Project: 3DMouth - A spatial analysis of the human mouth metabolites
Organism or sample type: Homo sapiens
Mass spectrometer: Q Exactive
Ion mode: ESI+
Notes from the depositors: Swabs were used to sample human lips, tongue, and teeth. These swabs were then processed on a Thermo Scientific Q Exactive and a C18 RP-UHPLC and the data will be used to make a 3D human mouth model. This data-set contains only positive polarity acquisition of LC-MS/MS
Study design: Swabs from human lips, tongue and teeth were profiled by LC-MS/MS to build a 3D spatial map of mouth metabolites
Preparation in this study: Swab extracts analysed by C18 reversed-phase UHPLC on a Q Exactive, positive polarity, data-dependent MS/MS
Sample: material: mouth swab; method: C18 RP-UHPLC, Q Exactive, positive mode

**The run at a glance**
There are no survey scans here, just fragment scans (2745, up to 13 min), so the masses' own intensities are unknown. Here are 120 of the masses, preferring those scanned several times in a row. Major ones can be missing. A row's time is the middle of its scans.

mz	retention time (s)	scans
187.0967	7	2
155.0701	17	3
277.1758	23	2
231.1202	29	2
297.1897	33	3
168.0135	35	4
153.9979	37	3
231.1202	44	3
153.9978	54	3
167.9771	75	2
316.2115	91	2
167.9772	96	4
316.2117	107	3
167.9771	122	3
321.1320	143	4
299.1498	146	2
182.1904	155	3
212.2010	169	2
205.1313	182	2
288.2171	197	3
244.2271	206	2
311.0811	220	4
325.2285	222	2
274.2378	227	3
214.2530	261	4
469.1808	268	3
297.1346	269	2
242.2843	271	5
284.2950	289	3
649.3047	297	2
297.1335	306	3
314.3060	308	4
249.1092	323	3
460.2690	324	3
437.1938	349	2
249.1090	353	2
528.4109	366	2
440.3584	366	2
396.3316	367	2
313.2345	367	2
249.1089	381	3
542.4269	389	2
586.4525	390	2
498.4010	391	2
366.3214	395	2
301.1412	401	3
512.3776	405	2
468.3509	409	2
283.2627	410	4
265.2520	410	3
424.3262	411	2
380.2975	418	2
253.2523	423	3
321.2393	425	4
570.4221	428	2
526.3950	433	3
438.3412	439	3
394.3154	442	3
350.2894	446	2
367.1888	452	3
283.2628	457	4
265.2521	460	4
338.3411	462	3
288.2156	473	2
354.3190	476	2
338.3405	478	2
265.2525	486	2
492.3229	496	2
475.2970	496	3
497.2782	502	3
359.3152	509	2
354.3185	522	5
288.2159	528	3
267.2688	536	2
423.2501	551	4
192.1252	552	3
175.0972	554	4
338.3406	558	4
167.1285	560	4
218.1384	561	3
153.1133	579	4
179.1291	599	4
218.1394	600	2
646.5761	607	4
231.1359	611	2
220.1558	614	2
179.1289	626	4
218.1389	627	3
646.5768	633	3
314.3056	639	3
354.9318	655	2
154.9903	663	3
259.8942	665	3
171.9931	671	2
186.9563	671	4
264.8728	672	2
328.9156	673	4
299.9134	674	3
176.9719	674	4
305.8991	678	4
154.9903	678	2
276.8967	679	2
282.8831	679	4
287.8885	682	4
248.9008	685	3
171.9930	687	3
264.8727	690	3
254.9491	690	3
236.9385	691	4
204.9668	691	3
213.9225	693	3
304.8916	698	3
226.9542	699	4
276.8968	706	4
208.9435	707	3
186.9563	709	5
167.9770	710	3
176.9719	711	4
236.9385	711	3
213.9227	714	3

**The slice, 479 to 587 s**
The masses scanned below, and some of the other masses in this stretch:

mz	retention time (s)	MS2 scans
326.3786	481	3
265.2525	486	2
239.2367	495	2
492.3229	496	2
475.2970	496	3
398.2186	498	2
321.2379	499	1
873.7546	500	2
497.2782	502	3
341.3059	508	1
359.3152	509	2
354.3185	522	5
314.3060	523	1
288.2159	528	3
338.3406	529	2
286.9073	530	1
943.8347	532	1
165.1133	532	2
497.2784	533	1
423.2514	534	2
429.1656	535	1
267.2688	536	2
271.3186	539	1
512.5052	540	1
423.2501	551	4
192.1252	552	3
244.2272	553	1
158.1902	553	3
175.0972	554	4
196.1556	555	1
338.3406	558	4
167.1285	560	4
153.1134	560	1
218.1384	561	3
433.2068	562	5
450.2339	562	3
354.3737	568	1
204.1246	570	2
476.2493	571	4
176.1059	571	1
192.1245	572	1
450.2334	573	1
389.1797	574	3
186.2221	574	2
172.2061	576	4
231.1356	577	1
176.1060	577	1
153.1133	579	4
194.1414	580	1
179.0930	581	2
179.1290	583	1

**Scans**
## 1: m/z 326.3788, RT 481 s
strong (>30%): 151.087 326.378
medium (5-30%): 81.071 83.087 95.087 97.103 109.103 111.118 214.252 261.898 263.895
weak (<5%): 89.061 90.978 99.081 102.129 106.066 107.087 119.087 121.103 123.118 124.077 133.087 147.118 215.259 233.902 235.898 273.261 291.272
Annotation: Best ion formula, uncertain: C22H48N+. This spectrum alone may not be enough to confirm it.

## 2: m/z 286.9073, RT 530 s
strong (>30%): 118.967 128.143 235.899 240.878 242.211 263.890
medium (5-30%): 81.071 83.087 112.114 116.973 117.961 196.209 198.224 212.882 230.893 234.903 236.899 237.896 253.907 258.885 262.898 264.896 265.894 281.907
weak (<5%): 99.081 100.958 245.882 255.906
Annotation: Reads as inorganic or metal-containing ion. (p = 0.80)

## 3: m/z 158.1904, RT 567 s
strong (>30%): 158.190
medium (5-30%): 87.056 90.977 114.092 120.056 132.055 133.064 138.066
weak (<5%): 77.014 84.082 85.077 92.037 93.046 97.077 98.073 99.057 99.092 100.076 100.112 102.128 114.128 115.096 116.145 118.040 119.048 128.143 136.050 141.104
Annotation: Low-mass fragments fit 128.143 C8H18N+, 114.128 C7H16N+, 102.128 C6H16N+, 100.112 C6H14N+.

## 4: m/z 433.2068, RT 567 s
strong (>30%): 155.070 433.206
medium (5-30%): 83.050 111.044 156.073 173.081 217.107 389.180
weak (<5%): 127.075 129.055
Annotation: [2M+H]+ of C10H16O5; best candidate, uncertain: Lactone G (AA-DEG), O=C1CCCCC(=O)OCCOCCO1. Another ion of the same compound would help confirm this. (p = 0.57)

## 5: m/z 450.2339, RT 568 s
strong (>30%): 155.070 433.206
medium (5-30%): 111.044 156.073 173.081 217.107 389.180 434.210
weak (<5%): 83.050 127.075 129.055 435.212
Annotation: Mass differences fit NH3 to 433.206. [M+NH4]+ of C20H32O10, probably 1,4,7,14,17,20-hexaoxacyclohexacosane-8,13,21,26-tetrone, O=C1CCCCC(=O)OCCOCCOC(=O)CCCCC(=O)OCCOCCO1. (p = 0.74).
Ranked candidates for C20H32O10 [M+NH4]+: 1,4,7,14,17,20-hexaoxacyclohexacosane-8,13,21,26-tetrone, O=C1CCCCC(=O)OCCOCCOC(=O)CCCCC(=O)OCCOCCO1, p=0.74; not listed, p=0.26

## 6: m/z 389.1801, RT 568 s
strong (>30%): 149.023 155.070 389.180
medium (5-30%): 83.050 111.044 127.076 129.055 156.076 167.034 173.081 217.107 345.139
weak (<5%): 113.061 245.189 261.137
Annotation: [M+H]+ of C18H28O9; best candidate, uncertain: 1,4,7,14,17-pentaoxacyclotricosane-8,13,18,23-tetrone, O=C1CCCCC(=O)OCCOC(=O)CCCCC(=O)OCCOCCO1. (p = 0.64).
Ranked candidates for C18H28O9 [M+H]+: 1,4,7,14,17-pentaoxacyclotricosane-8,13,18,23-tetrone, O=C1CCCCC(=O)OCCOC(=O)CCCCC(=O)OCCOCCO1, p=0.64; not listed, p=0.36

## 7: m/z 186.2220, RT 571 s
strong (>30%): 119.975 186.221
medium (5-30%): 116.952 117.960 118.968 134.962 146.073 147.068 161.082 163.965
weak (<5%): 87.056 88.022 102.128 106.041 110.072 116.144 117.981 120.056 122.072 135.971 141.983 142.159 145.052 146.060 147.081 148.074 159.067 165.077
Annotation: Best ion formula, uncertain: C12H28N+. This spectrum alone may not be enough to confirm it.

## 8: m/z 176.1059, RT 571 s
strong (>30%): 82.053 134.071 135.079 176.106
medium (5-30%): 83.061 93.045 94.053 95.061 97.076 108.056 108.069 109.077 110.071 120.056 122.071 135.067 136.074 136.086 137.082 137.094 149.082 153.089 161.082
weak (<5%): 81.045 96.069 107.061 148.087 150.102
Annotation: Low-mass fragments fit 134.071 C7H8N3+, 122.071 C6H8N3+, 120.056 C6H6N3+, 110.071 C5H8N3+, 109.077 C6H9N2+.

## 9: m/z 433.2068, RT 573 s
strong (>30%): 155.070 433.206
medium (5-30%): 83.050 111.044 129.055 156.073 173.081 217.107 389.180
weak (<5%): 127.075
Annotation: [M+H]+ of C20H32O10; best candidate, uncertain: 1,4,7,14,17,20-hexaoxacyclohexacosane-8,13,21,26-tetrone, O=C1CCCCC(=O)OCCOCCOC(=O)CCCCC(=O)OCCOCCO1. (p = 0.67). Likely class: Carboxylic acids and derivatives.
Ranked candidates for C20H32O10 [M+H]+: 1,4,7,14,17,20-hexaoxacyclohexacosane-8,13,21,26-tetrone, O=C1CCCCC(=O)OCCOCCOC(=O)CCCCC(=O)OCCOCCO1, p=0.67; not listed, p=0.33

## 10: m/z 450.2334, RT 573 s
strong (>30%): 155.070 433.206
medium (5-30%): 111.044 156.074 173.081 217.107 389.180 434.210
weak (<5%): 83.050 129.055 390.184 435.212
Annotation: Mass differences fit NH3 to 433.206. [M+NH4]+ of C20H32O10, probably 1,4,7,14,17,20-hexaoxacyclohexacosane-8,13,21,26-tetrone, O=C1CCCCC(=O)OCCOCCOC(=O)CCCCC(=O)OCCOCCO1. (p = 0.74). Likely class: Carboxylic acids and derivatives.
Ranked candidates for C20H32O10 [M+NH4]+: 1,4,7,14,17,20-hexaoxacyclohexacosane-8,13,21,26-tetrone, O=C1CCCCC(=O)OCCOCCOC(=O)CCCCC(=O)OCCOCCO1, p=0.74; not listed, p=0.26

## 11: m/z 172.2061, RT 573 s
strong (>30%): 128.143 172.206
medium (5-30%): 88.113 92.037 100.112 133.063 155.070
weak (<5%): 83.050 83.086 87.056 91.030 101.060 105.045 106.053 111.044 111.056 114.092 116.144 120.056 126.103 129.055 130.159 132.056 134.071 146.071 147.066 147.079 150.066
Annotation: Mass differences fit C4H8 to 116.144. Ion C11H26N+, likely [M+H]+ of C11H25N; structure open. A better scan would help confirm this. (p = 0.77)

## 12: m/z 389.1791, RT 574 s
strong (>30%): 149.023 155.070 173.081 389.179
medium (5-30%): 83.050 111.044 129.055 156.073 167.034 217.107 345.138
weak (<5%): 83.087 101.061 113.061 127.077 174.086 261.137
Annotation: [M+H]+ of C18H28O9; best candidate, uncertain: 1,4,7,14,17-pentaoxacyclotricosane-8,13,18,23-tetrone, O=C1CCCCC(=O)OCCOC(=O)CCCCC(=O)OCCOCCO1. (p = 0.65).
Ranked candidates for C18H28O9 [M+H]+: 1,4,7,14,17-pentaoxacyclotricosane-8,13,18,23-tetrone, O=C1CCCCC(=O)OCCOC(=O)CCCCC(=O)OCCOCCO1, p=0.65; not listed, p=0.35

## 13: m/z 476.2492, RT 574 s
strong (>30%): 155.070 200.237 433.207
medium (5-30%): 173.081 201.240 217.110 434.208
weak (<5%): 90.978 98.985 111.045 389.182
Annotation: Candidate ion formulas, none certain: C22H38NO10+, score 0.25; C20H39NNaO10+, score 0.09.

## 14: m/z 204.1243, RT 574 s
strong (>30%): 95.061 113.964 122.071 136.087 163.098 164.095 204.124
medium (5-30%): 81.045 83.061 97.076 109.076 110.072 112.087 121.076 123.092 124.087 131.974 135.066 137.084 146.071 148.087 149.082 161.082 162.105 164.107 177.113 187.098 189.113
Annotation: Mass differences fit NH3 to 187.098, HCN to 177.113. Ion formula C10H14N5+; adduct and structure open. (p = 1.00)

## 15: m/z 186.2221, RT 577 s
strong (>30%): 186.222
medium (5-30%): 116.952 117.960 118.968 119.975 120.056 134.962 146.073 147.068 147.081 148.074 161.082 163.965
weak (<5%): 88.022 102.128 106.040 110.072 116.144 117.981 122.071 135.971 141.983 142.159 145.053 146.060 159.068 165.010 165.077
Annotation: Best ion formula, uncertain: C12H28N+. May be an in-source fragment.

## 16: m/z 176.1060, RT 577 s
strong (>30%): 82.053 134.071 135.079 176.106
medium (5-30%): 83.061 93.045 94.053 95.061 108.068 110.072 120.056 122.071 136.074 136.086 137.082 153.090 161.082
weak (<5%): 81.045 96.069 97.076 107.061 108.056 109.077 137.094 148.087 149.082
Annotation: Low-mass fragments fit 134.071 C7H8N3+, 122.071 C6H8N3+, 120.056 C6H6N3+, 110.072 C5H8N3+.

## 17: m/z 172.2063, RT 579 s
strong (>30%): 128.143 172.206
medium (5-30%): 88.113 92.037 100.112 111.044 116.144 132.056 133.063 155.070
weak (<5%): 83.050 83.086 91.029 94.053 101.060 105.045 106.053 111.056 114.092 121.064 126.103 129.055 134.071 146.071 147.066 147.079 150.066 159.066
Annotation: Mass differences fit C4H8 to 116.144. Best ion formula, uncertain: C11H26N+. This spectrum alone may not be enough to confirm it.

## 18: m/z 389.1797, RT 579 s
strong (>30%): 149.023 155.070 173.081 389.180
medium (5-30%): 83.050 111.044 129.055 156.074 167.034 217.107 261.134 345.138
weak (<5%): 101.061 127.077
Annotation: [M+H]+ of C18H28O9; best candidate, uncertain: 1,4,7,14,17-pentaoxacyclotricosane-8,13,18,23-tetrone, O=C1CCCCC(=O)OCCOC(=O)CCCCC(=O)OCCOCCO1. (p = 0.65).
Ranked candidates for C18H28O9 [M+H]+: 1,4,7,14,17-pentaoxacyclotricosane-8,13,18,23-tetrone, O=C1CCCCC(=O)OCCOC(=O)CCCCC(=O)OCCOCCO1, p=0.65; not listed, p=0.35

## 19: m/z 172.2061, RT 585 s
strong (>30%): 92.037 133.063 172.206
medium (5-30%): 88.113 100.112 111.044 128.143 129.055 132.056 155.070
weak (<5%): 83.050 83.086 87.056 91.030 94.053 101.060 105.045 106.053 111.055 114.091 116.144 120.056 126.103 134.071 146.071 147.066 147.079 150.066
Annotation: Mass differences fit C4H8 to 116.144. Best ion formula, uncertain: C11H26N+. This spectrum alone may not be enough to confirm it.

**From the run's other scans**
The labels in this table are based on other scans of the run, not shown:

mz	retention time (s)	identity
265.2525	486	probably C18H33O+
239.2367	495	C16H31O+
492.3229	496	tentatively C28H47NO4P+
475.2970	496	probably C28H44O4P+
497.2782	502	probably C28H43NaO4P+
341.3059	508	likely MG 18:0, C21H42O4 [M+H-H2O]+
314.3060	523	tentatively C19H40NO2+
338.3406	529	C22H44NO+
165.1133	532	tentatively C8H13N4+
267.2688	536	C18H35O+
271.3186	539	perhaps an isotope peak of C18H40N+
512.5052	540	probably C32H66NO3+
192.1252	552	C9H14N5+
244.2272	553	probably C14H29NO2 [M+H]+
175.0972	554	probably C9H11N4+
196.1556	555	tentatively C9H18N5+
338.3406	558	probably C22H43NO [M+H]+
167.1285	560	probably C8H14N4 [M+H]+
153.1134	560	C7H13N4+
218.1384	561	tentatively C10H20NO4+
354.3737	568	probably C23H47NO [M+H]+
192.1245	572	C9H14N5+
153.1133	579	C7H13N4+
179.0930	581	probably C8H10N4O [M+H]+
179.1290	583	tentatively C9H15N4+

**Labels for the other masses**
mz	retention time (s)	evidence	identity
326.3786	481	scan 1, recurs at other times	tentatively C22H48N+ (perhaps background, or a peak's tail)
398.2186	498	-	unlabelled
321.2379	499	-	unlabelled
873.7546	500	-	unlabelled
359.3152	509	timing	probably [M+H]+ of the molecule that gives 341.3059 (likely MG 18:0)
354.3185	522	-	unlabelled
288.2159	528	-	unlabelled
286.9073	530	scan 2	probably an inorganic or metal-containing ion
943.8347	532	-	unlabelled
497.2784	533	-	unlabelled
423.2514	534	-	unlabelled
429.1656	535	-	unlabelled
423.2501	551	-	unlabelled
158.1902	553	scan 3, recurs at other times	unlabelled (perhaps background, or a peak's tail)
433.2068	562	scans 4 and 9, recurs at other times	tentatively Lactone G (AA-DEG), C10H16O5 [2M+H]+, usually a lab contaminant (perhaps background, or a peak's tail)
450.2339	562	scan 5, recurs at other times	likely 1,4,7,14,17,20-hexaoxacyclohexacosane-8,13,21,26-tetrone, C20H32O10 [M+NH4]+, usually a lab contaminant (perhaps background, or a peak's tail)
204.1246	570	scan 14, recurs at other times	C10H14N5+ (perhaps background, or a peak's tail)
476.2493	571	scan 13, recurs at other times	unlabelled (perhaps background, or a peak's tail)
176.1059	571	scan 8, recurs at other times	unlabelled (perhaps background, or a peak's tail)
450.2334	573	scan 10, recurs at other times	likely 1,4,7,14,17,20-hexaoxacyclohexacosane-8,13,21,26-tetrone, C20H32O10 [M+NH4]+, usually a lab contaminant (perhaps background, or a peak's tail)
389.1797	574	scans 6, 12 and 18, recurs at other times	tentatively 1,4,7,14,17-pentaoxacyclotricosane-8,13,18,23-tetrone, C18H28O9 [M+H]+, usually a lab contaminant (perhaps background, or a peak's tail)
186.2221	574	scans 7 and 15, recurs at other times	tentatively C12H28N+ (perhaps background, or a peak's tail)
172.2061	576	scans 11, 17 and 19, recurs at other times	probably C11H25N [M+H]+ (perhaps background, or a peak's tail)
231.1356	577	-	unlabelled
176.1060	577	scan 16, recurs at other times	unlabelled (perhaps background, or a peak's tail)
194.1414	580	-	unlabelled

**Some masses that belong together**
- At 508 s, 2 masses probably come from one molecule, likely MG 18:0 (C21H42O4): 341.3059 [M+H-H2O]+ and 359.3152 [M+H]+.